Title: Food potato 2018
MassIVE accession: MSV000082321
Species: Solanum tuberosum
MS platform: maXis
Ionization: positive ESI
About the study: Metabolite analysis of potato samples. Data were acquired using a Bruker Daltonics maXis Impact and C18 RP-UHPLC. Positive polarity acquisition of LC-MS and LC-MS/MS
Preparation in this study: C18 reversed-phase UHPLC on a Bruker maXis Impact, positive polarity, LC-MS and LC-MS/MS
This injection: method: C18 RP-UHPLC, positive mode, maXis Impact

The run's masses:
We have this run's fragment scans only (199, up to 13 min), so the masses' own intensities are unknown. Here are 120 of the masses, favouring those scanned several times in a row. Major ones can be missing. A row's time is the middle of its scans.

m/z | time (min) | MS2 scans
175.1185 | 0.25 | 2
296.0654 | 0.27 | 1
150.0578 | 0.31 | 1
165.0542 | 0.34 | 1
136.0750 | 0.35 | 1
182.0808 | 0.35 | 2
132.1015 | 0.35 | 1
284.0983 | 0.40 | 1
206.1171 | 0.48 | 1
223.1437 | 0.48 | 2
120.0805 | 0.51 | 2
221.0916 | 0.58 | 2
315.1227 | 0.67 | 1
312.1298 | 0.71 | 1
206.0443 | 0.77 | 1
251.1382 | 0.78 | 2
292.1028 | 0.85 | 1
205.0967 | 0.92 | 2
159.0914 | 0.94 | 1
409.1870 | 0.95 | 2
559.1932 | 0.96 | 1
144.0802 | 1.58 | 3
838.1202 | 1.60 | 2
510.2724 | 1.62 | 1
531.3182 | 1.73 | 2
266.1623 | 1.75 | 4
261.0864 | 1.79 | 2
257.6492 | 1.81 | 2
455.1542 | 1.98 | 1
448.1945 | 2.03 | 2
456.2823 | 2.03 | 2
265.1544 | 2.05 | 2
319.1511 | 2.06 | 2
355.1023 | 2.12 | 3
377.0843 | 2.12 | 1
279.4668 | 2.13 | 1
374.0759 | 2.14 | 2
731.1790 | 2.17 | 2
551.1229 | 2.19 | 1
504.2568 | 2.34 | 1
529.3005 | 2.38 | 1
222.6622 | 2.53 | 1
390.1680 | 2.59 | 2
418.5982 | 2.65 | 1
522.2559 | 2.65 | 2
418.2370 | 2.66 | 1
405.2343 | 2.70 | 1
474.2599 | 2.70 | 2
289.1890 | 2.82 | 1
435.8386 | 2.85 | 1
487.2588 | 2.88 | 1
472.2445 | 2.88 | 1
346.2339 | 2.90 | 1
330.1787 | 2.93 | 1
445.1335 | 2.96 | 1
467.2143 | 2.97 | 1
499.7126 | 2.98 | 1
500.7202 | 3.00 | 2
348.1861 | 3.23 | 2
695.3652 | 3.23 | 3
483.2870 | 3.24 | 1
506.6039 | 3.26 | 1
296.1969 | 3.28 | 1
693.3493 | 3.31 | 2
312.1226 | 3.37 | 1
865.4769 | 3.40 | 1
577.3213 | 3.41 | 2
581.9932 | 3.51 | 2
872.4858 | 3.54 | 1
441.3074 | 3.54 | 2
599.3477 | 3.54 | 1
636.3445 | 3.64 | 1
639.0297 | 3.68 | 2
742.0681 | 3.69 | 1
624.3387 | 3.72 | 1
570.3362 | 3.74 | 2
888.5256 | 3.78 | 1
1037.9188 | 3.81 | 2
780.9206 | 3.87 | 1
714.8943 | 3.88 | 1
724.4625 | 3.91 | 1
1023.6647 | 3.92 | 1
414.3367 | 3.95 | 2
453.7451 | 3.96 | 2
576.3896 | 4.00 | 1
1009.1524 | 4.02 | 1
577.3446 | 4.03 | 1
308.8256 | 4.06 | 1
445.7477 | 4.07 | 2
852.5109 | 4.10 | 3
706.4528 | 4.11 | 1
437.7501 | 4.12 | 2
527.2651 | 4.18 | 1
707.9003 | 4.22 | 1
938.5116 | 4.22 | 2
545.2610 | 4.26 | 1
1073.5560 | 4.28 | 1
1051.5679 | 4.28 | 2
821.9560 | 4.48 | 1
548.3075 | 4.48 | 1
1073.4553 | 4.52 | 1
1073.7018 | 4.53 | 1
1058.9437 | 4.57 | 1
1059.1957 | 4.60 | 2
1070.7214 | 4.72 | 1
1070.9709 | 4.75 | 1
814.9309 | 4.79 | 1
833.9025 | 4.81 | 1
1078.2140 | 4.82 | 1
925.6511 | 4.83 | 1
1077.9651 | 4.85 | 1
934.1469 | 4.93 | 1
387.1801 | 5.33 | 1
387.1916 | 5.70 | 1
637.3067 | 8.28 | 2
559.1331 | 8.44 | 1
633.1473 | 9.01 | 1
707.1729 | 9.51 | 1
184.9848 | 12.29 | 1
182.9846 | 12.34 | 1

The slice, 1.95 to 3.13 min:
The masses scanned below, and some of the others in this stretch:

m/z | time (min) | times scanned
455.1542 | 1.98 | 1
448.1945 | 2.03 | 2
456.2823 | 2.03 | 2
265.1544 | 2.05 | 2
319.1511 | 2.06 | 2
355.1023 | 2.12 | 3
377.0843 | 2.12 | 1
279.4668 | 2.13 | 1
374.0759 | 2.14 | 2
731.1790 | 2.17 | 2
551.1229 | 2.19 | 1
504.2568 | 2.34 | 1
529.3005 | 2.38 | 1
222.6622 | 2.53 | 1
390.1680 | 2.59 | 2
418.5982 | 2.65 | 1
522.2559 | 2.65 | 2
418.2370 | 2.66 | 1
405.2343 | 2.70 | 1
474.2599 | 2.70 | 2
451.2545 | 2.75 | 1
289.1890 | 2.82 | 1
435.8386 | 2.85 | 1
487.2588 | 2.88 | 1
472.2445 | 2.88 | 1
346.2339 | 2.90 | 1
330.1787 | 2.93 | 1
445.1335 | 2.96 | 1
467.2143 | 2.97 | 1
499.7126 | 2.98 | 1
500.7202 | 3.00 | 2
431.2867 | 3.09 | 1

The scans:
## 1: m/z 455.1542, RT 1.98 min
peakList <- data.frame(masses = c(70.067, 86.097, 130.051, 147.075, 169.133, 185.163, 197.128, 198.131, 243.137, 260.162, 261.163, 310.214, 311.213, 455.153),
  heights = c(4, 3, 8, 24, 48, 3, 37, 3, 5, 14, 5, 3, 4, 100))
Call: Tentative composition C21H27O11+. Another ion of the same compound would help confirm this.

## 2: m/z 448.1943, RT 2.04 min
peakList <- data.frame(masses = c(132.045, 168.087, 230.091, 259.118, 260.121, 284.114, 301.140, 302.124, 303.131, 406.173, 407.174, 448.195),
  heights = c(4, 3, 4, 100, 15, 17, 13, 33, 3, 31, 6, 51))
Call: [M+H]+ of C19H25N7O6; best candidate, uncertain: NC1=NC2NCC(CNc3ccc(C(=O)NC(CCC(=O)O)C(=O)O)cc3)NC2C(=O)N1. Estimated probability 0.59.
Possible structures for C19H25N7O6 [M+H]+ (probability):
- NC1=NC2NCC(CNc3ccc(C(=O)NC(CCC(=O)O)C(=O)O)cc3)NC2C(=O)N1, p=0.59
- other, p=0.41
Peak assignments:
- m/z 132.045 C8H6NO+
- m/z 230.091 C12H12N3O2+
- m/z 284.114 C14H14N5O2+
- m/z 302.124 C14H16N5O3+
- m/z 406.173 C18H24N5O6+ (CH2N2 lost)
- m/z 448.195 C19H26N7O6+ precursor

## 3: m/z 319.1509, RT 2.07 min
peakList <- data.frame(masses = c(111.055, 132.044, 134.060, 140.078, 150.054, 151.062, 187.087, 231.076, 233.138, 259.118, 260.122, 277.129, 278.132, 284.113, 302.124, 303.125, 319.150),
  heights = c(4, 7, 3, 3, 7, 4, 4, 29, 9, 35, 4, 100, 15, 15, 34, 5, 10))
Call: Tentative composition C14H19N6O3+. Estimated probability 0.77.
Peak assignments:
- m/z 132.044 C8H6NO+
- m/z 151.062 C6H7N4O+
- m/z 187.087 C11H11N2O+
- m/z 231.076 C12H11N2O3+ (C2H8N4 lost)
- m/z 233.138 C12H17N4O+ (C2H2N2O2 lost)
- m/z 259.118 C13H15N4O2+ (CH4N2O lost)
- m/z 277.129 C13H17N4O3+ (CH2N2 lost)
- m/z 284.113 C14H14N5O2+ (H2O + NH3 lost)
- m/z 302.124 C14H16N5O3+ (NH3 lost)
- m/z 319.150 C14H19N6O3+ precursor

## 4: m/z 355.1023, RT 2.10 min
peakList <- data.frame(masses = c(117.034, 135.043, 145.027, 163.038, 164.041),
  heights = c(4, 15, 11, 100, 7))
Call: [M+H]+ of Chlorogenic Acid (C16H18O9); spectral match. O=C(C=Cc1ccc(O)c(O)c1)OC1CC(O)(C(=O)O)CC(O)C1O Ambiguous: Cryptochlorogenic acid (O=C(C=Cc1ccc(O)c(O)c1)OC1C(O)CC(O)(C(=O)O)CC1O) fits too.
Peak assignments:
- m/z 117.034 C8H5O+
- m/z 135.043 C8H7O2+
- m/z 145.027 C9H5O2+
- m/z 163.038 C9H7O3+

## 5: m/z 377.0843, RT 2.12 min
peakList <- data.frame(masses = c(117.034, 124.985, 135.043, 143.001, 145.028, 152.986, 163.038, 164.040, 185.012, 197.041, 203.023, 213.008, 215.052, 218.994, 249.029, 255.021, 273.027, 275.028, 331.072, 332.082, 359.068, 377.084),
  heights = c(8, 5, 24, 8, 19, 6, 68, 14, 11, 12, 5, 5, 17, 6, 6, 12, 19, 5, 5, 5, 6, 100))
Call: Comes out with scan 4, and the two masses fit one molecule, C16H18O9, as [M+H]+ there and [M+Na]+ here. [M+Na]+ of C16H18O9; best candidate, uncertain: Chlorogenic Acid, O=C(C=Cc1ccc(O)c(O)c1)OC1CC(O)(C(=O)O)CC(O)C1O. Estimated probability 0.54.
Possible structures for C16H18O9 [M+Na]+ (probability):
- Chlorogenic Acid, O=C(C=Cc1ccc(O)c(O)c1)OC1CC(O)(C(=O)O)CC(O)C1O, p=0.54
- Cryptochlorogenic acid, O=C(C=Cc1ccc(O)c(O)c1)OC1C(O)CC(O)(C(=O)O)CC1O, p=0.13
- 1-Caffeoylquinic acid, O=C(C=Cc1ccc(O)c(O)c1)OC1(C(=O)O)CC(O)C(O)C(O)C1, p=0.05
- other, p=0.28
Peak assignments:
- m/z 117.034 C8H5O+
- m/z 124.985 C3H2NaO4+
- m/z 135.043 C8H7O2+
- m/z 145.028 C9H5O2+
- m/z 163.038 C9H7O3+
- m/z 197.041 C7H10NaO5+
- m/z 215.052 C7H12NaO6+
- m/z 377.084 C16H18NaO9+ precursor

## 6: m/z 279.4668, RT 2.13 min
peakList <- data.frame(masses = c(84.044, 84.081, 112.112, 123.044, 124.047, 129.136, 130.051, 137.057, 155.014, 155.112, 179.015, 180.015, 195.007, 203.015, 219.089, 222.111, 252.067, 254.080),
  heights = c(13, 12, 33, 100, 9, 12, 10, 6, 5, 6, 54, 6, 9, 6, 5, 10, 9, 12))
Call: Unknown.

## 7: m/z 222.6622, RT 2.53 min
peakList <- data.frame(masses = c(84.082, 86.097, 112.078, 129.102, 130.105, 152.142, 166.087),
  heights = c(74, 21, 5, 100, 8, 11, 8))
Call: Not annotated.

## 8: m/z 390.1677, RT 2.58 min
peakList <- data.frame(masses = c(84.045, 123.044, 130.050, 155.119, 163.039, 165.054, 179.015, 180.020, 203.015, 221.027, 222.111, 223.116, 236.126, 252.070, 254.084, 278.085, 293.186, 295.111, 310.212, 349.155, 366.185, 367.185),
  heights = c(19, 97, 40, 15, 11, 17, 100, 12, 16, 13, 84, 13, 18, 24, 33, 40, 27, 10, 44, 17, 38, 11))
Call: Neutral losses: SO3 to 310.212. Low-mass fragments fit 130.050 C5H8NO3+, 84.045 C4H6NO+. Commonly read as 84.045 (glutamate or glutamine fragment), though other structures fit.

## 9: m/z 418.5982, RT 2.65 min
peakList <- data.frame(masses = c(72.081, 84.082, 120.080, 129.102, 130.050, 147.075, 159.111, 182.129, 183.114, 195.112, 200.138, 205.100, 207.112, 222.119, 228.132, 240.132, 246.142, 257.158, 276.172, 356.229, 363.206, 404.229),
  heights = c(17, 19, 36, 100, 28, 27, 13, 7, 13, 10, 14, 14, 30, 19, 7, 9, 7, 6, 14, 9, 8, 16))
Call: Low-mass fragments fit 130.050 C5H8NO3+, 120.080 C8H10N+, 72.081 C4H10N+. Commonly read as 120.080 (phenylalanine immonium), though other structures fit.

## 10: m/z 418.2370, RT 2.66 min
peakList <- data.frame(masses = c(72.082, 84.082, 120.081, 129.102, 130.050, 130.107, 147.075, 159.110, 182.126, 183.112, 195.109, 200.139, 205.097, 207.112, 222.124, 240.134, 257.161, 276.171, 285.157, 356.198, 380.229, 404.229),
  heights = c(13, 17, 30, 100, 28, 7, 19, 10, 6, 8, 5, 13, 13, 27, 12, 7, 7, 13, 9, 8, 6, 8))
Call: Low-mass fragments fit 147.075 C5H11N2O3+, 130.050 C5H8NO3+, 120.081 C8H10N+. Commonly read as 120.081 (phenylalanine immonium), though other structures fit.

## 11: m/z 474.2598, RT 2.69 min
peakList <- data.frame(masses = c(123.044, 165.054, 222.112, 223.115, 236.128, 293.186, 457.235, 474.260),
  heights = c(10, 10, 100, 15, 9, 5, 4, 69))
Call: Likely Di-dihydrocaffeoyl spermidine, O=C(CCc1ccc(O)c(O)c1)NCCCCNCCCNC(=O)CCc1ccc(O)c(O)c1 (C25H35N3O6, [M+H]+). Estimated probability 0.81.
Possible structures for C25H35N3O6 [M+H]+ (probability):
- Di-dihydrocaffeoyl spermidine, O=C(CCc1ccc(O)c(O)c1)NCCCCNCCCNC(=O)CCc1ccc(O)c(O)c1, p=0.81
- NCCCCN(CCCNC(=O)CCc1ccc(O)c(O)c1)C(=O)CCc1ccc(O)c(O)c1, p=0.06
- NCCCNCCCCN(C(=O)CCc1ccc(O)c(O)c1)C(=O)CCc1ccc(O)c(O)c1, p=0.03
- NCCCN(CCCCNC(=O)CCc1ccc(O)c(O)c1)C(=O)CCc1ccc(O)c(O)c1, p=0.03
- other, p=0.07
Peak assignments:
- m/z 123.044 C7H7O2+ from *Cc1ccc(O)c(O)c1
- m/z 165.054 C9H9O3+ from *C(=O)CCc1ccc(O)c(O)c1
- m/z 222.112 C12H16NO3+ from *CCCNC(=O)CCc1ccc(O)c(O)c1
- m/z 236.128 C13H18NO3+ from *CCCCNC(=O)CCc1ccc(O)c(O)c1
- m/z 293.186 C16H25N2O3+
- m/z 474.260 C25H36N3O6+ precursor

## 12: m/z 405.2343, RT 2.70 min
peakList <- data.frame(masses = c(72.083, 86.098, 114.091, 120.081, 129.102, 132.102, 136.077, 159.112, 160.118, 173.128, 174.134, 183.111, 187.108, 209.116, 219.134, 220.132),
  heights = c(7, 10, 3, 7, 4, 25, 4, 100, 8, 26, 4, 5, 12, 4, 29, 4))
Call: C17H33N4O7+; most likely C17H32N4O7 as [M+H]+. No structure assigned. Estimated probability 0.99. Class: Polypeptides.
Possible structures for C17H32N4O7 [M+H]+ (probability):
- CC(C)CC(NC(=O)C(CO)NC(=O)C(NC(=O)C(N)CO)C(C)C)C(=O)O (in silico), p=0.16
- CCC(C)C(NC(=O)C(CO)NC(=O)C(NC(=O)C(N)CO)C(C)C)C(=O)O (in silico), p=0.06
- other, p=0.78
Peak assignments:
- m/z 120.081 C8H10N+
- m/z 129.102 C6H13N2O+
- m/z 132.102 C6H14NO2+
- m/z 159.112 C7H15N2O2+
- m/z 173.128 C8H17N2O2+
- m/z 183.111 C9H15N2O2+
- m/z 187.108 C8H15N2O3+
- m/z 219.134 C9H19N2O4+

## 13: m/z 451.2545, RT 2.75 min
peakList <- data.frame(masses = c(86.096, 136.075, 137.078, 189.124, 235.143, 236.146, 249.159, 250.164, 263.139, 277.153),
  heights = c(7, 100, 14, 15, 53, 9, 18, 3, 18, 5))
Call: C22H35N4O6+; most likely C22H34N4O6 as [M+H]+. No structure assigned. Estimated probability 1.00.
Peak assignments:
- m/z 86.096 C5H12N+
- m/z 136.075 C8H10NO+
- m/z 189.124 C11H15N3+•
- m/z 235.143 C13H19N2O2+
- m/z 249.159 C14H21N2O2+
- m/z 263.139 C14H19N2O3+
- m/z 277.153 C15H21N2O3+

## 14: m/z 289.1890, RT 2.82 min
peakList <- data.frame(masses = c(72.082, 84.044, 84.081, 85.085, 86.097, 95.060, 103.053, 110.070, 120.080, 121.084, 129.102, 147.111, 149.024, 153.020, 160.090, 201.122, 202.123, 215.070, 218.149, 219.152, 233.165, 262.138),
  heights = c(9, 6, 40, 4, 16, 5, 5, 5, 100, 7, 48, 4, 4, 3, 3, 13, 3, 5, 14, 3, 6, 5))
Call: Candidate ion formulas, none certain: C17H25N2O2+ 0.10. Low-mass fragments fit 129.102 C6H13N2O+, 120.080 C8H10N+, 110.070 C5H8N3+, 103.053 C8H7+, 95.060 C5H7N2+, 84.081 C5H10N+, 84.044 C4H6NO+. Commonly read as 120.080 (phenylalanine immonium), 84.081 (lysine or pipecolate immonium), though other structures fit.

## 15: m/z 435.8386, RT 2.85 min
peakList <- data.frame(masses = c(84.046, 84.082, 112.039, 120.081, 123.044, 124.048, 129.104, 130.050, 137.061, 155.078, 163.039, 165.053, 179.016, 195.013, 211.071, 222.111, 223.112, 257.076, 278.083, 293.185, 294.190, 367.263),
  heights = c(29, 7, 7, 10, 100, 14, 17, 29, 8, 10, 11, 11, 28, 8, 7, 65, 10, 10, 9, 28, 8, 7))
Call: Low-mass fragments fit 130.050 C5H8NO3+, 120.081 C8H10N+, 112.039 C5H6NO2+.

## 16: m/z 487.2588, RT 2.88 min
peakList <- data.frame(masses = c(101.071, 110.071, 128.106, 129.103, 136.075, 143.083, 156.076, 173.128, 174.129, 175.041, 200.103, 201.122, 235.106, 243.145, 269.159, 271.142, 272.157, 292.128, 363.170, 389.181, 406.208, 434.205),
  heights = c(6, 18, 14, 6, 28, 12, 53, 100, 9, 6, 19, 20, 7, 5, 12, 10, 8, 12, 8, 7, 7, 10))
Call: Low-mass fragments fit 129.103 C6H13N2O+, 101.071 C4H9N2O+.

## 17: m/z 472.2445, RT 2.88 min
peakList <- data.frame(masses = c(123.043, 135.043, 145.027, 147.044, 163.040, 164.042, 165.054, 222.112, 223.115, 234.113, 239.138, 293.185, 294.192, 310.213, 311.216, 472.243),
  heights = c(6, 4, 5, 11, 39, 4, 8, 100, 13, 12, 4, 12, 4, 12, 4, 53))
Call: [M+H]+ of C25H33N3O6; best candidate, uncertain: O=C(C=Cc1ccc(O)c(O)c1)NCCCCNCCCNC(=O)CCc1ccc(O)c(O)c1. Estimated probability 0.61. Class: Phenols.
Possible structures for C25H33N3O6 [M+H]+ (probability):
- O=C(C=Cc1ccc(O)c(O)c1)NCCCCNCCCNC(=O)CCc1ccc(O)c(O)c1, p=0.61
- other, p=0.39
Peak assignments:
- m/z 123.043 C7H7O2+
- m/z 145.027 C9H5O2+
- m/z 147.044 C9H7O2+
- m/z 165.054 C9H9O3+
- m/z 222.112 C12H16NO3+
- m/z 234.113 C13H16NO3+
- m/z 239.138 C12H19N2O3+
- m/z 293.185 C16H25N2O3+
- m/z 294.192 C13H28NO6+
- m/z 472.243 C25H34N3O6+ precursor

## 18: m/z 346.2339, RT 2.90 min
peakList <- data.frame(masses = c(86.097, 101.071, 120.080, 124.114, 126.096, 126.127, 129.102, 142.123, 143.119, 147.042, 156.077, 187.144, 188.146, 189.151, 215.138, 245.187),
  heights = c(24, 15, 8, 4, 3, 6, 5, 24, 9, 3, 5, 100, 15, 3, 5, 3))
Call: C16H32N3O5+; most likely C16H31N3O5 as [M+H]+. No structure assigned. Estimated probability 0.99. Class: Polypeptides.
Possible structures for C16H31N3O5 [M+H]+ (probability):
- Thr-Ile-Leu, CCC(C)C(NC(=O)C(N)C(C)O)C(=O)NC(CC(C)C)C(=O)O, p=0.10
- Thr-Ile-Ile, CCC(C)C(NC(=O)C(NC(=O)C(N)C(C)O)C(C)CC)C(=O)O, p=0.08
- Thr-Leu-Ile, CCC(C)C(NC(=O)C(CC(C)C)NC(=O)C(N)C(C)O)C(=O)O, p=0.05
- Thr-Leu-Leu, CC(C)CC(NC(=O)C(CC(C)C)NC(=O)C(N)C(C)O)C(=O)O, p=0.04
- other, p=0.73
Peak assignments:
- m/z 86.097 C5H12N+
- m/z 101.071 C4H9N2O+
- m/z 120.080 C8H10N+
- m/z 126.127 C8H16N+
- m/z 129.102 C6H13N2O+
- m/z 142.123 C8H16NO+
- m/z 187.144 C9H19N2O2+
- m/z 215.138 C10H19N2O3+

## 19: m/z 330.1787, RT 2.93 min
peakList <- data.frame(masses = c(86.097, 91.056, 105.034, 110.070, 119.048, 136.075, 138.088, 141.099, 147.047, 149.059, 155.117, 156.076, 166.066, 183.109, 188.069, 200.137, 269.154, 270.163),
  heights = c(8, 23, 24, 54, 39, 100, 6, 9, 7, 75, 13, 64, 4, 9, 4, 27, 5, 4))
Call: Candidate ion formulas, none certain: C18H24N3O3+ 0.09. Low-mass fragments fit 110.070 C5H8N3+, 86.097 C5H12N+. Commonly read as 110.070 (histidine immonium), though other structures fit.

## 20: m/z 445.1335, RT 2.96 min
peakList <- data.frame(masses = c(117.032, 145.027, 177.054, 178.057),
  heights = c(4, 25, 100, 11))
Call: C19H25O12+; most likely C19H24O12 as [M+H]+. No structure assigned. Estimated probability 0.99.
Peak assignments:
- m/z 145.027 C9H5O2+
- m/z 177.054 C10H9O3+

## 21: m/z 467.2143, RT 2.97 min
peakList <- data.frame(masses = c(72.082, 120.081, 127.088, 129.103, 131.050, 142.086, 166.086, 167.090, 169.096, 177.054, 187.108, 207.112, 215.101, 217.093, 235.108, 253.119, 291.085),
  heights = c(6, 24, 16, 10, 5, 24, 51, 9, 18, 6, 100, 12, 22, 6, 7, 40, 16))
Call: C21H31N4O8+; most likely C21H30N4O8 as [M+H]+. No structure assigned. A better scan would help confirm this. Estimated probability 0.88.
Possible structures for C21H30N4O8 [M+H]+ (probability):
- CC(C)C(NC(=O)C(N)CC(=O)O)C(=O)NC(CO)C(=O)NC(Cc1ccccc1)C(=O)O (in silico), p=0.13
- other, p=0.87
Peak assignments:
- m/z 120.081 C8H10N+
- m/z 131.050 C9H7O+
- m/z 142.086 C7H12NO2+
- m/z 166.086 C9H12NO2+
- m/z 169.096 C8H13N2O2+
- m/z 177.054 C10H9O3+
- m/z 187.108 C8H15N2O3+
- m/z 207.112 C11H15N2O2+
- m/z 215.101 C9H15N2O4+
- m/z 217.093 C7H13N4O4+
- m/z 235.108 C12H15N2O3+
- m/z 253.119 C12H17N2O4+
- m/z 291.085 C15H15O6+

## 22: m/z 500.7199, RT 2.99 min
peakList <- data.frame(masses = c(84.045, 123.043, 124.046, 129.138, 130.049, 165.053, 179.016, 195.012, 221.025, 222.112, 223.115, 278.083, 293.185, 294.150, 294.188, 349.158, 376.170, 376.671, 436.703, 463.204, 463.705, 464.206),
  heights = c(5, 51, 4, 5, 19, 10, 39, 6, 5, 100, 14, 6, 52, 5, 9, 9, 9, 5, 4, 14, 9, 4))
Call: Low-mass fragments fit 130.049 C5H8NO3+, 129.138 C7H17N2+.

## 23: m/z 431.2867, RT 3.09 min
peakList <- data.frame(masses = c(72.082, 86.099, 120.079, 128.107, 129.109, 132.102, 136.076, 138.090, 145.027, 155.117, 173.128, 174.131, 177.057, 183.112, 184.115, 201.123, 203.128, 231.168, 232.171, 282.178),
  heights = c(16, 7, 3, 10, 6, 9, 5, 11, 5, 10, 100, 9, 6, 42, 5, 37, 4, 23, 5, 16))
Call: C20H39N4O6+; most likely C20H38N4O6 as [M+H]+. No structure assigned. Estimated probability 0.97.
Peak assignments:
- m/z 128.107 C7H14NO+
- m/z 132.102 C6H14NO2+
- m/z 136.076 C8H10NO+
- m/z 138.090 C8H12NO+
- m/z 155.117 C8H15N2O+
- m/z 173.128 C8H17N2O2+
- m/z 183.112 C9H15N2O2+
- m/z 201.123 C9H17N2O3+

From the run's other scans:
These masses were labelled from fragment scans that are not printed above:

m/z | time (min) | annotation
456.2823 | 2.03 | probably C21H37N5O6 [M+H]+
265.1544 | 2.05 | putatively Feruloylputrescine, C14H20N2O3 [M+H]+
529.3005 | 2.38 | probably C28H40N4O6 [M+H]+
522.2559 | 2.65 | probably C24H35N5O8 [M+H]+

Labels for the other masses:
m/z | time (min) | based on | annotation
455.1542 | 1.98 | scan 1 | tentatively C21H27O11+
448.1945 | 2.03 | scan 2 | tentatively NC1=NC2NCC(CNc3ccc(C(=O)NC(CCC(=O)O)C(=O)O)cc3)NC2C(=O)N1, C19H25N7O6 [M+H]+
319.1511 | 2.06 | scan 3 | tentatively C14H19N6O3+
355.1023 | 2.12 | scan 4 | putatively Chlorogenic Acid or an isomer, C16H18O9 [M+H]+
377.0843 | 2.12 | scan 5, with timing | probably [M+Na]+ of the molecule that gives 355.1023 (putatively Chlorogenic Acid or an isomer)
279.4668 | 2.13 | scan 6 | unknown
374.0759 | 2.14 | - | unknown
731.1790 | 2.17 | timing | probably [2M+Na]+ of the molecule that gives 355.1023 (putatively Chlorogenic Acid or an isomer)
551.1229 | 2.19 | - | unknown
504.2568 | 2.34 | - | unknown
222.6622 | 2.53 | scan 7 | unknown
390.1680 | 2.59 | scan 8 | unknown
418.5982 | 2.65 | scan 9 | unknown
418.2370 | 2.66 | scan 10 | unknown
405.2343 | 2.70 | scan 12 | probably C17H32N4O7 [M+H]+
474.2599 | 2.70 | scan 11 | likely Di-dihydrocaffeoyl spermidine, C25H35N3O6 [M+H]+
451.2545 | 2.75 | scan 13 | probably C22H34N4O6 [M+H]+
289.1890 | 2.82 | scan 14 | unknown
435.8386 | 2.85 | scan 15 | unknown
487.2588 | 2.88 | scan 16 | unknown
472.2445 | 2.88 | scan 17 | tentatively O=C(C=Cc1ccc(O)c(O)c1)NCCCCNCCCNC(=O)CCc1ccc(O)c(O)c1, C25H33N3O6 [M+H]+
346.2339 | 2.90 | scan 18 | probably C16H31N3O5 [M+H]+
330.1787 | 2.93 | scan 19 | unknown
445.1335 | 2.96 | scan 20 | probably C19H24O12 [M+H]+
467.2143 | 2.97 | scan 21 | probably C21H30N4O8 [M+H]+
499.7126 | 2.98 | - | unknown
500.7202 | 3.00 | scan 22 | unknown
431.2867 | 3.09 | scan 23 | probably C20H38N4O6 [M+H]+

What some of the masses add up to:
- At 2.12 min, 3 masses probably come from one molecule, putatively Chlorogenic Acid or an isomer (C16H18O9): 355.1023 [M+H]+, 377.0843 [M+Na]+ and 731.1790 [2M+Na]+.